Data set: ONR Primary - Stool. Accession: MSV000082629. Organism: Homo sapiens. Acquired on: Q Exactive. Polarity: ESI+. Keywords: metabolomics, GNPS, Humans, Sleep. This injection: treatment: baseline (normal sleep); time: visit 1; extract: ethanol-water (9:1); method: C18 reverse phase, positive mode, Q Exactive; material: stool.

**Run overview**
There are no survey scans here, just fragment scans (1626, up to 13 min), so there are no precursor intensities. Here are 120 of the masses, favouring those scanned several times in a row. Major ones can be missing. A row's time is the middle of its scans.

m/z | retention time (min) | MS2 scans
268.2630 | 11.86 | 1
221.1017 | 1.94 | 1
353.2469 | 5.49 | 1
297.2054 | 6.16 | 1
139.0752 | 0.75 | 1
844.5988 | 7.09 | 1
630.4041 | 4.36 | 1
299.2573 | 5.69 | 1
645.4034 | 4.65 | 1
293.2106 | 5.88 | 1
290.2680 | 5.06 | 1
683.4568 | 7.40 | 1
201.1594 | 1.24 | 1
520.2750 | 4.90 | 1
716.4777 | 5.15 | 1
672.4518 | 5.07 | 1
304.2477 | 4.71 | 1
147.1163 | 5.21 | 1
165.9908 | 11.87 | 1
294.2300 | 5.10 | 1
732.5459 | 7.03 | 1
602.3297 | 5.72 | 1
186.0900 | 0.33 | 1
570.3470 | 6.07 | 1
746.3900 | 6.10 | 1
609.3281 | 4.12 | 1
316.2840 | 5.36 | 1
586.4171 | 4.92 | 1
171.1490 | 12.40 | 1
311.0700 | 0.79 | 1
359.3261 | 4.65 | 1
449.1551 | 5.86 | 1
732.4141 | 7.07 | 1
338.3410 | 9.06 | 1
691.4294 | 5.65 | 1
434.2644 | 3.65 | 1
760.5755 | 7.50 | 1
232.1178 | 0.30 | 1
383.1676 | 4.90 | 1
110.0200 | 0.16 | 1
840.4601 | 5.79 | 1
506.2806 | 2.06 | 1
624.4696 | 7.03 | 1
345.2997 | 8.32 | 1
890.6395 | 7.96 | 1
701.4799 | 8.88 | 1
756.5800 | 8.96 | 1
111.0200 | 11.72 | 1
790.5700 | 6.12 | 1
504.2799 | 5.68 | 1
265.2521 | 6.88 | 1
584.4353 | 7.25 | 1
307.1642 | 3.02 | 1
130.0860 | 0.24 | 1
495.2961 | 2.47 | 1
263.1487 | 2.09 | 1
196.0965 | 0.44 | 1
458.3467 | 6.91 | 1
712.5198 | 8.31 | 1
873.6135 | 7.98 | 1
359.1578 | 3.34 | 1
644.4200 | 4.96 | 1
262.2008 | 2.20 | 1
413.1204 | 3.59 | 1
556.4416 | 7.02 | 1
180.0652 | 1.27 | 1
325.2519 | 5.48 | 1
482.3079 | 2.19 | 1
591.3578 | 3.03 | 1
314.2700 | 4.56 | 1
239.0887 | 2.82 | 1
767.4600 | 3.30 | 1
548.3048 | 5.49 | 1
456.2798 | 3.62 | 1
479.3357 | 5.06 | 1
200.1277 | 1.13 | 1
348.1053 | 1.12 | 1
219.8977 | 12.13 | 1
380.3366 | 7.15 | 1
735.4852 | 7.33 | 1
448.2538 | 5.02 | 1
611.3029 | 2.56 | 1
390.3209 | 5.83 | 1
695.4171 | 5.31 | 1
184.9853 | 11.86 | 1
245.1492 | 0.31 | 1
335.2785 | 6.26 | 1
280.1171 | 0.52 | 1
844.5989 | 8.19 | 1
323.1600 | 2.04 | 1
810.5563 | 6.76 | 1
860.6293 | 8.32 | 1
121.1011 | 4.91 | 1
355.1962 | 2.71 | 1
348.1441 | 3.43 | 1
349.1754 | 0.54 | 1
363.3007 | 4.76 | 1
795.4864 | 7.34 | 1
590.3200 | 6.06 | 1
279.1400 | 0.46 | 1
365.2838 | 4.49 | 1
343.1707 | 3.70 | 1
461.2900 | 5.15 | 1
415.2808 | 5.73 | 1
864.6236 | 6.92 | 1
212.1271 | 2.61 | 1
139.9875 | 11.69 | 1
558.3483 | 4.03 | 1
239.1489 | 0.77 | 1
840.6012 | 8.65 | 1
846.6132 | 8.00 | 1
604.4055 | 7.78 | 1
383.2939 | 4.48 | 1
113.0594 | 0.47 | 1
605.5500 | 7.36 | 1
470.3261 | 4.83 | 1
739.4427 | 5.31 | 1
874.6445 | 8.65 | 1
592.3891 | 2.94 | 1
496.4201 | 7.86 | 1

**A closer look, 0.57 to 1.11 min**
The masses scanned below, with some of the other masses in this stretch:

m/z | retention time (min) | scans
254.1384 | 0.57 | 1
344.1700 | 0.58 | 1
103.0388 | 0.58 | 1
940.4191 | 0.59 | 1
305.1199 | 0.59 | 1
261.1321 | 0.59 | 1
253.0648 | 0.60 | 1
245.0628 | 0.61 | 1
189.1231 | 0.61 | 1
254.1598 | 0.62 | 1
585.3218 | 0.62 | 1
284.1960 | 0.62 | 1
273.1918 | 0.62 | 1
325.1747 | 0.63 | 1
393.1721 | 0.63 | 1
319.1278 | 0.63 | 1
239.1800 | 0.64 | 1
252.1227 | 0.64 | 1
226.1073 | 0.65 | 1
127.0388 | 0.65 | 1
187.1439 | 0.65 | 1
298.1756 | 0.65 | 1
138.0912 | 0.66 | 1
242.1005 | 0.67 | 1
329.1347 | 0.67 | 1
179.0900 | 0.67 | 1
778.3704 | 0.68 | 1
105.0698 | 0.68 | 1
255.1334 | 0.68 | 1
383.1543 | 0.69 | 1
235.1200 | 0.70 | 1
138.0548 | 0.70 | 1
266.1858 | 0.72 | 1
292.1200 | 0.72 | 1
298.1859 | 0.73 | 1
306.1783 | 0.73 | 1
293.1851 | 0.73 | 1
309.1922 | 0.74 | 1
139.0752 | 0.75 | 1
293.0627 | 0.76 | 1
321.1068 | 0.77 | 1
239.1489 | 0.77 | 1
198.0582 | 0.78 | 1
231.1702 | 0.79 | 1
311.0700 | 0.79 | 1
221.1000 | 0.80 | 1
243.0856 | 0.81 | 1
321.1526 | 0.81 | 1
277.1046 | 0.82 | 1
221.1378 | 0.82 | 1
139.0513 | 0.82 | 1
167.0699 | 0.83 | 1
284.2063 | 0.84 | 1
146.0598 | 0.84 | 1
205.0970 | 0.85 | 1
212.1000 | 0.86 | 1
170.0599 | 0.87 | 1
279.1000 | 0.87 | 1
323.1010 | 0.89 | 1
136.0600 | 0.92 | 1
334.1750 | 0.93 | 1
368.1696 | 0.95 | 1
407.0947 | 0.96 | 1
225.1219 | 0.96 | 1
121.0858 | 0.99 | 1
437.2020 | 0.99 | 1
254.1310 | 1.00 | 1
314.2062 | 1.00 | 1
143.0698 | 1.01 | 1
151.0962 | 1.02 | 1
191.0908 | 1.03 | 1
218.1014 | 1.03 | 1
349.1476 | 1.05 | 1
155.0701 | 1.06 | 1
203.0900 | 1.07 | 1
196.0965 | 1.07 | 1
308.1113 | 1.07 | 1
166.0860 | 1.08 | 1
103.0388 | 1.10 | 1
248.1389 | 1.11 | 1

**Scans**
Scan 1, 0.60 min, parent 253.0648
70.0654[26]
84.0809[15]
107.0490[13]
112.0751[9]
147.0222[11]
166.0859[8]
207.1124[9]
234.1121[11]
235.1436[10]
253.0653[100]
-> Small ions: 107.0490 C7H7O+, 84.0809 C5H10N+, 70.0654 C4H8N+. Often a marker: 84.0809 (lysine or pipecolate immonium), 70.0654 (proline immonium); isomers are possible.

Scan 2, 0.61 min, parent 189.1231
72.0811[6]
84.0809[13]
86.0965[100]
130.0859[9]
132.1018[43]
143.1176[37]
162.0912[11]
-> C8H17N2O3+; most likely C8H16N2O3 as [M+H]+. No structure assigned. Class: Carboxylic acids and derivatives.
Peak assignments: 72.0811 C4H10N+; 84.0809 C5H10N+; 86.0965 C5H12N+; 130.0859 C6H12NO2+; 132.1018 C6H14NO2+; 143.1176 C7H15N2O+
Possible structures for C8H16N2O3 [M+H]+ (probability): Gly-Ile, CCC(C)C(NC(=O)CN)C(=O)O (15%); Gly-Leu, CC(C)CC(NC(=O)CN)C(=O)O (12%); other (73%)

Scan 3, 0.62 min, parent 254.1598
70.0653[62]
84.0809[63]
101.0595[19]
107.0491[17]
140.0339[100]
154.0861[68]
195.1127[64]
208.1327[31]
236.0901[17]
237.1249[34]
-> Unassigned.

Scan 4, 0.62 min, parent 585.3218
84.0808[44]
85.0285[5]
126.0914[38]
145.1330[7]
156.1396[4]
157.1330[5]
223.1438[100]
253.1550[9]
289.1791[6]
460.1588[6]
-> Best ion formula, uncertain: C25H49N2O13+.
Peak assignments: 84.0808 C5H10N+; 85.0285 C4H5O2+; 126.0914 C7H12NO+; 145.1330 C7H17N2O+; 157.1330 C8H17N2O+; 223.1438 C12H19N2O2+; 253.1550 C13H21N2O3+; 289.1791 C18H25O3+

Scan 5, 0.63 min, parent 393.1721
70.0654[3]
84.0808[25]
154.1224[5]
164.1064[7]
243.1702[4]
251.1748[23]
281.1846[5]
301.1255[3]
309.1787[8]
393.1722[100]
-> Small ions: 154.1224 C9H16NO+, 84.0808 C5H10N+, 70.0654 C4H8N+. Often a marker: 84.0808 (lysine or pipecolate immonium); isomers are possible.

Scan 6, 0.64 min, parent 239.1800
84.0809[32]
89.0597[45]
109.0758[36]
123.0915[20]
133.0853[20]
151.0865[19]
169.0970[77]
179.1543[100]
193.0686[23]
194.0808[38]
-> Unassigned.

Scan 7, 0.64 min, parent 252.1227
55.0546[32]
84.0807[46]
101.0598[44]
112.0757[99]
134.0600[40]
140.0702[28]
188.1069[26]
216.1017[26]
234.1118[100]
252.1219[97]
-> C13H18NO4+; most likely C13H17NO4 as [M+H]+. No structure assigned.
Peak assignments: 55.0546 C4H7+; 84.0807 C5H10N+; 101.0598 C5H9O2+; 112.0757 C6H10NO+; 134.0600 C8H8NO+; 140.0702 C7H10NO2+; 188.1069 C12H14NO+; 216.1017 C13H14NO2+; 234.1118 C13H16NO3+; 252.1219 C13H18NO4+ precursor
Possible structures for C13H17NO4 [M+H]+ (probability): O=C(O)CCCCNCC(=O)c1ccc(O)cc1 (in silico) (20%); other (80%)

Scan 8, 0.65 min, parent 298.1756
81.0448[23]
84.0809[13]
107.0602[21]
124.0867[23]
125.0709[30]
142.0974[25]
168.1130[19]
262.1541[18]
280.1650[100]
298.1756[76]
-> C14H24N3O4+; most likely C14H23N3O4 as [M+H]+. No structure assigned.
Peak assignments: 81.0448 C4H5N2+; 84.0809 C5H10N+; 107.0602 C6H7N2+; 124.0867 C6H10N3+; 125.0709 C6H9N2O+; 142.0974 C6H12N3O+; 168.1130 C8H14N3O+; 262.1541 C14H20N3O2+; 280.1650 C14H22N3O3+; 298.1756 C14H24N3O4+ precursor
Possible structures for C14H23N3O4 [M+H]+ (probability): O=C(O)CCCCCCC(=O)NC(CO)Cc1cnc[nH]1 (in silico) (20%); other (80%)

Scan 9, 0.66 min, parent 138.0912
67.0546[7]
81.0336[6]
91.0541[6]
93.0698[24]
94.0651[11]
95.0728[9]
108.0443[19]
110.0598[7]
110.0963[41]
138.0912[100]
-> The ion is C8H12NO+.
Peak assignments: 67.0546 C5H7+; 81.0336 C5H5O+; 91.0541 C7H7+; 93.0698 C7H9+; 94.0651 C6H8N+; 108.0443 C6H6NO+; 110.0598 C6H8NO+; 110.0963 C7H12N+; 138.0912 C8H12NO+ precursor

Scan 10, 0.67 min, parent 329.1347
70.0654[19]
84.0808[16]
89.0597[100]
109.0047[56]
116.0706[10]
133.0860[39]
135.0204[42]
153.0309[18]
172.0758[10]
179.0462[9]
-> Small ions: 116.0706 C5H10NO2+, 89.0597 C4H9O2+, 84.0808 C5H10N+, 70.0654 C4H8N+. Often a marker: 89.0597 (polyethylene glycol unit), 84.0808 (lysine or pipecolate immonium), 70.0654 (proline immonium); isomers are possible.

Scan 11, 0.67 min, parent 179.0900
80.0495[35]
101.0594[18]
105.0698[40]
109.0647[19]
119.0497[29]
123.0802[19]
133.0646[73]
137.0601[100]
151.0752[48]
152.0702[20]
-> Small ions: 105.0698 C8H9+, 101.0594 C5H9O2+, 80.0495 C5H6N+.

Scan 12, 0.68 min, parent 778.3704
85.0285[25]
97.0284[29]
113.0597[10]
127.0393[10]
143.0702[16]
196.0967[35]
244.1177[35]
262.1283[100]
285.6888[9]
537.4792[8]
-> Small ions: 143.0702 C7H11O3+, 127.0393 C6H7O3+, 113.0597 C6H9O2+, 97.0284 C5H5O2+, 85.0285 C4H5O2+.

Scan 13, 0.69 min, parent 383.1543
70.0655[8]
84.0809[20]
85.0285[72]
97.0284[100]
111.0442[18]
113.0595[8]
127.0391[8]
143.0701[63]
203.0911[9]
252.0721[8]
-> Small ions: 143.0701 C7H11O3+, 127.0391 C6H7O3+, 113.0595 C6H9O2+, 111.0442 C6H7O2+, 97.0284 C5H5O2+, 85.0285 C4H5O2+, 84.0809 C5H10N+, 70.0655 C4H8N+. Often a marker: 84.0809 (lysine or pipecolate immonium); isomers are possible.

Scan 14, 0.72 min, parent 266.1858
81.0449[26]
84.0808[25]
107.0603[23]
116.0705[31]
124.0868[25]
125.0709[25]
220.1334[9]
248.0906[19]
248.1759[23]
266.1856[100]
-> Best ion formula, uncertain: C14H24N3O2+.
Peak assignments: 81.0449 C4H5N2+; 84.0808 C5H10N+; 107.0603 C6H7N2+; 116.0705 C5H10NO2+; 124.0868 C6H10N3+; 125.0709 C6H9N2O+; 220.1334 C13H18NO2+; 248.1759 C14H22N3O+; 266.1856 C14H24N3O2+ precursor

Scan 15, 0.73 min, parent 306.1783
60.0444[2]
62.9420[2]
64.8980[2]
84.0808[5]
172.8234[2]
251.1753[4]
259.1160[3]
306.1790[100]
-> C14H25N3NaO3+; most likely C14H25N3O3 as [M+Na]+. No structure assigned. This ion alone may not settle the call.
Peak assignments: 60.0444 C2H6NO+; 84.0808 C5H10N+; 251.1753 C14H23N2O2+; 306.1790 C14H25N3NaO3+ precursor

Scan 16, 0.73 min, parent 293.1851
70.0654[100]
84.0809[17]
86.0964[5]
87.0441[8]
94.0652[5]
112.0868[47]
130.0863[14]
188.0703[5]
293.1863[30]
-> Best ion formula, uncertain: C16H25N2O3+.
Peak assignments: 70.0654 C4H8N+; 84.0809 C5H10N+; 86.0964 C5H12N+; 87.0441 C4H7O2+; 94.0652 C6H8N+; 130.0863 C6H12NO2+; 293.1863 C16H25N2O3+ precursor

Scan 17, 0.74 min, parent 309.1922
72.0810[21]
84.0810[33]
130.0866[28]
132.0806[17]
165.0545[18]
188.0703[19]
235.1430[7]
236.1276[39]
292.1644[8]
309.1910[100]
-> Formula candidates: C15H25N4O3+ 0.77. Top candidate: [M+H]+ of C15H24N4O3. Assuming C15H25N4O3+: peaks explained: 292.1644 C15H22N3O3+, 236.1276 C13H18NO3+, 235.1430 C13H19N2O2+, 165.0545 C9H9O3+, 132.0806 C9H10N+, 130.0866 C6H12NO2+, 84.0810 C5H10N+, 72.0810 C4H10N+.

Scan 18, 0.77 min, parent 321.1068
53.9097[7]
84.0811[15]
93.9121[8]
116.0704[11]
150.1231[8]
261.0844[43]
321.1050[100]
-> Small ions: 150.1231 C5H16N3O2+, 116.0704 C5H10NO2+, 84.0811 C5H10N+. Often a marker: 84.0811 (lysine or pipecolate immonium); isomers are possible.

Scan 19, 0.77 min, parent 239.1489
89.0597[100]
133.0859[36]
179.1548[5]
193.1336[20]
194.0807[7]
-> [M+H]+ of C10H22O6, probably pentaethylene glycol, OCCOCCOCCOCCOCCO. Class: Organooxygen compounds.
Peak assignments: 89.0597 C4H9O2+ from *CCOCCO
Possible structures for C10H22O6 [M+H]+ (probability): pentaethylene glycol, OCCOCCOCCOCCOCCO (81%); other (19%)

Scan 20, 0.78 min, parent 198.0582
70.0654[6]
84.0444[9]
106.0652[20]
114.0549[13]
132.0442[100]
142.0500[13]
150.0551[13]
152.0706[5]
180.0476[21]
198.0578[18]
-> Best ion formula, uncertain: C9H12NO2S+.
Peak assignments: 70.0654 C4H8N+; 84.0444 C4H6NO+; 106.0652 C7H8N+; 114.0549 C5H8NO2+; 132.0442 C8H6NO+; 150.0551 C8H8NO2+; 152.0706 C8H10NO2+; 180.0476 C9H10NOS+; 198.0578 C9H12NO2S+ precursor

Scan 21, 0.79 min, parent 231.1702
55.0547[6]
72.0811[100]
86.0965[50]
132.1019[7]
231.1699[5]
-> C11H23N2O3+; most likely C11H22N2O3 as [M+H]+. No structure assigned.
Peak assignments: 55.0547 C4H7+; 72.0811 C4H10N+; 86.0965 C5H12N+; 132.1019 C6H14NO2+; 231.1699 C11H23N2O3+ precursor
Possible structures for C11H22N2O3 [M+H]+ (probability): Valylleucine, CC(C)CC(NC(=O)C(N)C(C)C)C(=O)O (8%); ValylIsoleucine, CCC(C)C(NC(=O)C(N)C(C)C)C(=O)O (5%); other (87%)

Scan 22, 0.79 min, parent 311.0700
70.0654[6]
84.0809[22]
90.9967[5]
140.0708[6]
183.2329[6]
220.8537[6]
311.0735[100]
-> Small ions: 140.0708 C7H10NO2+, 84.0809 C5H10N+, 70.0654 C4H8N+. Often a marker: 84.0809 (lysine or pipecolate immonium), 70.0654 (proline immonium); isomers are possible.

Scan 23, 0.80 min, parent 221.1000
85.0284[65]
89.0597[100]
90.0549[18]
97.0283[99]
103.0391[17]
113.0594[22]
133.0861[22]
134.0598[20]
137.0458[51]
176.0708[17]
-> Small ions: 113.0594 C6H9O2+, 90.0549 C3H8NO2+, 89.0597 C4H9O2+, 85.0284 C4H5O2+. Often a marker: 89.0597 (polyethylene glycol unit); isomers are possible.

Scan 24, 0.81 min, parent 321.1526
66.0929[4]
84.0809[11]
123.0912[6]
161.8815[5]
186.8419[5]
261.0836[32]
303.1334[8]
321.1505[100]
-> Small ions: 123.0912 C7H11N2+, 84.0809 C5H10N+. Often a marker: 84.0809 (lysine or pipecolate immonium); isomers are possible.

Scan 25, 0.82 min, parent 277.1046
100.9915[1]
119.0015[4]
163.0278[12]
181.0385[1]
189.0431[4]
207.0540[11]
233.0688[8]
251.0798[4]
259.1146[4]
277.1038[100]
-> Appears at about the same time as scan 19, and the two masses fit one molecule, C10H22O6, as [M+H]+ there and [M+K]+ here. So this ion is probably C10H22KO6+.

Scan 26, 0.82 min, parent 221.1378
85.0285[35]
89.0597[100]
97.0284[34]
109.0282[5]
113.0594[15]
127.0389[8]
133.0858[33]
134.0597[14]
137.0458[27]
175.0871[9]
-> Tentatively pentaethylene glycol, OCCOCCOCCOCCOCCO (C10H22O6, [M+H-H2O]+). This ion alone may not settle the call.
Peak assignments: 85.0285 C4H5O2+; 89.0597 C4H9O2+; 97.0284 C5H5O2+; 109.0282 C6H5O2+; 113.0594 C6H9O2+

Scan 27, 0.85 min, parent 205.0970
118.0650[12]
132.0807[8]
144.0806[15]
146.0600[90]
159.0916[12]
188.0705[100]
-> [M+H]+ of Tryptophan (C11H12N2O2); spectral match. NC(Cc1c[nH]c2ccccc12)C(=O)O The spectrum does not separate it from O=C(O)CNCc1c[nH]c2ccccc12.
Peak assignments: 118.0650 C8H8N+; 132.0807 C9H10N+; 144.0806 C10H10N+; 146.0600 C9H8NO+; 159.0916 C10H11N2+; 188.0705 C11H10NO2+

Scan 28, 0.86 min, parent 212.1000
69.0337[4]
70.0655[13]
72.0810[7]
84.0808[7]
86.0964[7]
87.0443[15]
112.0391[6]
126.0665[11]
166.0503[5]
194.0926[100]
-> Small ions: 87.0443 C4H7O2+, 86.0964 C5H12N+, 84.0808 C5H10N+, 72.0810 C4H10N+, 70.0655 C4H8N+.

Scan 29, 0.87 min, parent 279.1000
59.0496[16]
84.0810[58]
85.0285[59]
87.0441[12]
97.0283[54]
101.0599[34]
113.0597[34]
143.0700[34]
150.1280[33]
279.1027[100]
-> Small ions: 150.1280 C10H16N+, 143.0700 C7H11O3+, 113.0597 C6H9O2+, 101.0599 C5H9O2+, 97.0283 C5H5O2+, 87.0441 C4H7O2+, 85.0285 C4H5O2+, 84.0810 C5H10N+, 59.0496 C3H7O+. Often a marker: 84.0810 (lysine or pipecolate immonium); isomers are possible. Formula candidates: C10H19N2O5S+ 0.33.

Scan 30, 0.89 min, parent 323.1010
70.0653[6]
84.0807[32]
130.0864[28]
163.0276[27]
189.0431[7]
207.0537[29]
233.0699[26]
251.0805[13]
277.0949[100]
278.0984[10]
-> Precursor loses CH2O2 to 277.0949. Small ions: 130.0864 C6H12NO2+, 84.0807 C5H10N+, 70.0653 C4H8N+. Often a marker: 84.0807 (lysine or pipecolate immonium); isomers are possible.

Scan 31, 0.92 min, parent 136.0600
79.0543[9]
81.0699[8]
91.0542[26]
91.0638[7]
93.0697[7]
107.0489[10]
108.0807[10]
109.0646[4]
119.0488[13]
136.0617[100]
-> Not annotated.

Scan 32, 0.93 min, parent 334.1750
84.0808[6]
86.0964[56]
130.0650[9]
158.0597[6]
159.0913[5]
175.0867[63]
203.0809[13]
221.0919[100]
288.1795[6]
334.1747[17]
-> C17H24N3O4+; most likely C17H23N3O4 as [M+H]+. No structure assigned. Class: Carboxylic acids and derivatives.
Peak assignments: 84.0808 C5H10N+; 86.0964 C5H12N+; 130.0650 C9H8N+; 158.0597 C10H8NO+; 159.0913 C10H11N2+; 175.0867 C10H11N2O+; 203.0809 C11H11N2O2+; 221.0919 C11H13N2O3+; 334.1747 C17H24N3O4+ precursor
Possible structures for C17H23N3O4 [M+H]+ (probability): CC(C)CC(N)C(=O)NC(CC1C(=O)Nc2ccccc21)C(=O)O (in silico) (11%); other (89%)

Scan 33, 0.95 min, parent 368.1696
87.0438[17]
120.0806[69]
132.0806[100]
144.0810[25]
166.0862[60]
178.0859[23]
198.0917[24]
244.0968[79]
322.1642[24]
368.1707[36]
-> C18H26NO7+; most likely C18H25NO7 as [M+H]+. No structure assigned.
Peak assignments: 87.0438 C4H7O2+; 120.0806 C8H10N+; 132.0806 C9H10N+; 144.0810 C10H10N+; 166.0862 C9H12NO2+; 178.0859 C10H12NO2+; 198.0917 C13H12NO+; 322.1642 C17H24NO5+; 368.1707 C18H26NO7+ precursor

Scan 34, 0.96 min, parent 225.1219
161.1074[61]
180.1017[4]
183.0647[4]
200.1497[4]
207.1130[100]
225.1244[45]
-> C11H17N2O3+; most likely C11H16N2O3 as [M+H]+. No structure assigned.
Peak assignments: 161.1074 C10H13N2+; 180.1017 C10H14NO2+; 207.1130 C11H15N2O2+; 225.1244 C11H17N2O3+ precursor

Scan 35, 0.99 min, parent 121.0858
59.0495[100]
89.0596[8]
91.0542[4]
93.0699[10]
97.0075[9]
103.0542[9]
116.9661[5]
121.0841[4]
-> Tentatively 2-(2-Methoxyethoxy)ethanol, COCCOCCO (C5H12O3, [M+H]+). The call may need more than this one scan.
Peak assignments: 59.0495 C3H7O+; 89.0596 C4H9O2+
Possible structures for C5H12O3 [M+H]+ (probability): 2-(2-Methoxyethoxy)ethanol, COCCOCCO (54%); other (46%)

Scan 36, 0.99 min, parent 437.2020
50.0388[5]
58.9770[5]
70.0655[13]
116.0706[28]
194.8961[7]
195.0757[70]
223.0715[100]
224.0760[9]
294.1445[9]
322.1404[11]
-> Best ion formula, uncertain: C20H29N4O7+.
Peak assignments: 70.0655 C4H8N+; 116.0706 C5H10NO2+; 195.0757 C9H11N2O3+; 223.0715 C10H11N2O4+; 294.1445 C14H20N3O4+; 322.1404 C15H20N3O5+

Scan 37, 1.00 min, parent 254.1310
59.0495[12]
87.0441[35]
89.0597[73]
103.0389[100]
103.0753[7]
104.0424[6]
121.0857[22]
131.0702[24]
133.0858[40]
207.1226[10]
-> Small ions: 59.0495 C3H7O+.

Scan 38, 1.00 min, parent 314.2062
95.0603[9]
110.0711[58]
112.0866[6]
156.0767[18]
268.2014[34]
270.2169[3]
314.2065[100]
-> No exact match. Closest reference: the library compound, CCCCCC(CC)NC(Cc1cnc[nH]1)C(=O)O ([M+H]+ 268.2020), shifted by +46.0055 (+CH2O2). So [M+H]+ of C15H27N3O4.
Peak assignments: 95.0603 C5H7N2+; 110.0711 C5H8N3+; 112.0866 C5H10N3+; 156.0767 C6H10N3O2+; 268.2014 C14H26N3O2+; 270.2169 C14H28N3O2+; 314.2065 C15H28N3O4+ precursor

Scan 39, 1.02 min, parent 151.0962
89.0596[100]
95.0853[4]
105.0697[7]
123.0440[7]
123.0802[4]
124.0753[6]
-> Tentatively Triethylene glycol, OCCOCCOCCO or a related isomer (C6H14O4, [M+H]+).
Peak assignments: 89.0596 C4H9O2+
Possible structures for C6H14O4 [M+H]+ (probability): Triethylene glycol, OCCOCCOCCO (45%); other (55%)

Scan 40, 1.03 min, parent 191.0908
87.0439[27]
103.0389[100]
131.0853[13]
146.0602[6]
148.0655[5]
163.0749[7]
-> Best ion formula, uncertain: C8H15O5+. The call may need more than this one scan.
Peak assignments: 87.0439 C4H7O2+; 103.0389 C4H7O3+

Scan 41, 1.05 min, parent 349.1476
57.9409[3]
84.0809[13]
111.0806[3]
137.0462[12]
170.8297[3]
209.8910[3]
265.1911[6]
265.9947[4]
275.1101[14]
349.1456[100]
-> Small ions: 111.0806 C7H11O+, 84.0809 C5H10N+. Often a marker: 84.0809 (lysine or pipecolate immonium); isomers are possible.

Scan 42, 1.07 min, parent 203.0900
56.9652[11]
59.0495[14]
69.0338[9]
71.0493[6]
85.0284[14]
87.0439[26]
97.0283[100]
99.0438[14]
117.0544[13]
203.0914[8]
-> The ion is C9H15O5+.
Peak assignments: 59.0495 C3H7O+; 69.0338 C4H5O+; 71.0493 C4H7O+; 85.0284 C4H5O2+; 87.0439 C4H7O2+; 97.0283 C5H5O2+; 99.0438 C5H7O2+; 117.0544 C5H9O3+; 203.0914 C9H15O5+ precursor

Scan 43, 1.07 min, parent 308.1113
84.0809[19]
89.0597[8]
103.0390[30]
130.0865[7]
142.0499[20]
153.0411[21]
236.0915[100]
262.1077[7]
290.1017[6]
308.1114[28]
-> Best ion formula, uncertain: C15H18NO6+. This scan alone may not settle the call.
Peak assignments: 84.0809 C5H10N+; 89.0597 C4H9O2+; 103.0390 C4H7O3+; 130.0865 C6H12NO2+; 142.0499 C6H8NO3+; 153.0411 C7H7NO3+•; 236.0915 C12H14NO4+; 262.1077 C14H16NO4+; 290.1017 C15H16NO5+; 308.1114 C15H18NO6+ precursor

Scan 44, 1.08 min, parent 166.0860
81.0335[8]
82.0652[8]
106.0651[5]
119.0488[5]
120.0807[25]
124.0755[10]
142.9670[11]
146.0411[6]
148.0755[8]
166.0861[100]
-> C9H12NO2+; most likely C9H11NO2 as [M+H]+. No structure assigned.
Peak assignments: 81.0335 C5H5O+; 82.0652 C5H8N+; 106.0651 C7H8N+; 119.0488 C8H7O+; 120.0807 C8H10N+; 124.0755 C7H10NO+; 148.0755 C9H10NO+; 166.0861 C9H12NO2+ precursor
Possible structures for C9H11NO2 [M+H]+ (probability): Phenylalanine, NC(Cc1ccccc1)C(=O)O (17%); other (83%)

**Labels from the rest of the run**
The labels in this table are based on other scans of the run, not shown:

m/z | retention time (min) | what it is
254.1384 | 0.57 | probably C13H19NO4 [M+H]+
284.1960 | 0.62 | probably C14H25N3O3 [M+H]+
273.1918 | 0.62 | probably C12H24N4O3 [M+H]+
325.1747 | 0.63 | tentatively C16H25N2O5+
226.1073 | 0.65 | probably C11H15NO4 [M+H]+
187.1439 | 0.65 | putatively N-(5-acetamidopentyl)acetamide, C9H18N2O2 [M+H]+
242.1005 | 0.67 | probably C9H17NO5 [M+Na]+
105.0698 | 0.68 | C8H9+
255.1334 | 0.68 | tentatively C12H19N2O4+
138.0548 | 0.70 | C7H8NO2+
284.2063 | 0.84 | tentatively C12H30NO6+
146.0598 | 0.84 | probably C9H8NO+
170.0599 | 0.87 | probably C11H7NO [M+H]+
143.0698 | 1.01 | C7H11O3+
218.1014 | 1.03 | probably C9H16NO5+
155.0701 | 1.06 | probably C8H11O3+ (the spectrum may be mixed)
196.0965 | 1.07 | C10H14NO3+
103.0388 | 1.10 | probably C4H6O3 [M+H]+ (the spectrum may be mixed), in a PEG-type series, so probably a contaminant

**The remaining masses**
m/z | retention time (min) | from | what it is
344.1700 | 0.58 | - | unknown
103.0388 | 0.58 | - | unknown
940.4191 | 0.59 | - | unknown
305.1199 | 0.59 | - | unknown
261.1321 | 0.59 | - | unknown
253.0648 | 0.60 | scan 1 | unknown
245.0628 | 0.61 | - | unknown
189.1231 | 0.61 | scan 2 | probably C8H16N2O3 [M+H]+
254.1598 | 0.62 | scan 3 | unknown
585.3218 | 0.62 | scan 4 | tentatively C25H49N2O13+
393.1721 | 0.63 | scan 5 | unknown
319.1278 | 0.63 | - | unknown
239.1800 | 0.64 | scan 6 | unknown
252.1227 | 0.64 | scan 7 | probably C13H17NO4 [M+H]+
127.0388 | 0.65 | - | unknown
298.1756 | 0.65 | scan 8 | probably C14H23N3O4 [M+H]+
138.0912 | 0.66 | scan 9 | C8H12NO+
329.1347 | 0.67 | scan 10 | unknown
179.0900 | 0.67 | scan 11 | unknown
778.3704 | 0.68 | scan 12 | unknown
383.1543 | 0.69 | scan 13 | unknown
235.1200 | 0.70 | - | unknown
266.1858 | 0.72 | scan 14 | tentatively C14H24N3O2+
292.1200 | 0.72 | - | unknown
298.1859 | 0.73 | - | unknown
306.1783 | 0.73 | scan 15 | probably C14H25N3O3 [M+Na]+
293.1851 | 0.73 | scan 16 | tentatively C16H25N2O3+
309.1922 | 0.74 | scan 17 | unknown
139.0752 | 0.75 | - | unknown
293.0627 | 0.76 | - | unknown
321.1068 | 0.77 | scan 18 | unknown
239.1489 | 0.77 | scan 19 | likely pentaethylene glycol, C10H22O6 [M+H]+, usually a lab contaminant
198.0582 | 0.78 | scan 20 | tentatively C9H12NO2S+
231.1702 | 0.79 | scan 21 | probably C11H22N2O3 [M+H]+
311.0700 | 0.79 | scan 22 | unknown
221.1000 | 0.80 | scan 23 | unknown
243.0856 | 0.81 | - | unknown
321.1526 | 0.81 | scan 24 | unknown
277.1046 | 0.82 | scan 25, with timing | probably [M+K]+ of the molecule that gives 239.1489 (likely pentaethylene glycol), usually a lab contaminant
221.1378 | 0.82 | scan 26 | tentatively pentaethylene glycol, C10H22O6 [M+H-H2O]+, usually a lab contaminant
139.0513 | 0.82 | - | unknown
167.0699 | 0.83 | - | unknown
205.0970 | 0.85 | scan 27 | putatively Tryptophan or an isomer, C11H12N2O2 [M+H]+
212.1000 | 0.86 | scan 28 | unknown
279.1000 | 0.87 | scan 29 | unknown
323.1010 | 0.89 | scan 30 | unknown
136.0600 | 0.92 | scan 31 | unknown
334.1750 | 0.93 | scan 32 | probably C17H23N3O4 [M+H]+
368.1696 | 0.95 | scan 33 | probably C18H25NO7 [M+H]+
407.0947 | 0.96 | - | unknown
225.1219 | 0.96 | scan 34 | probably C11H16N2O3 [M+H]+
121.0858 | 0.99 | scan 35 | tentatively 2-(2-Methoxyethoxy)ethanol, C5H12O3 [M+H]+, usually a lab contaminant
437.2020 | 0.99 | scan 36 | tentatively C20H29N4O7+
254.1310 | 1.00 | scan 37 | unknown
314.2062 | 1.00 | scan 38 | probably C15H27N3O4 [M+H]+
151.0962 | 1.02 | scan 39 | tentatively Triethylene glycol or an isomer, C6H14O4 [M+H]+, usually a lab contaminant
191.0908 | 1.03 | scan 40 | tentatively C8H15O5+, in a PEG-type series, so probably a contaminant
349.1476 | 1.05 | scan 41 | unknown
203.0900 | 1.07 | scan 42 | C9H15O5+
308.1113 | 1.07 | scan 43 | tentatively C15H18NO6+
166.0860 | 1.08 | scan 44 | probably C9H11NO2 [M+H]+
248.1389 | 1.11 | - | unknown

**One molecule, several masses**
- At 0.77 min, 2 masses probably come from one molecule, likely pentaethylene glycol (C10H22O6), usually a lab contaminant: 239.1489 [M+H]+ and 277.1046 [M+K]+.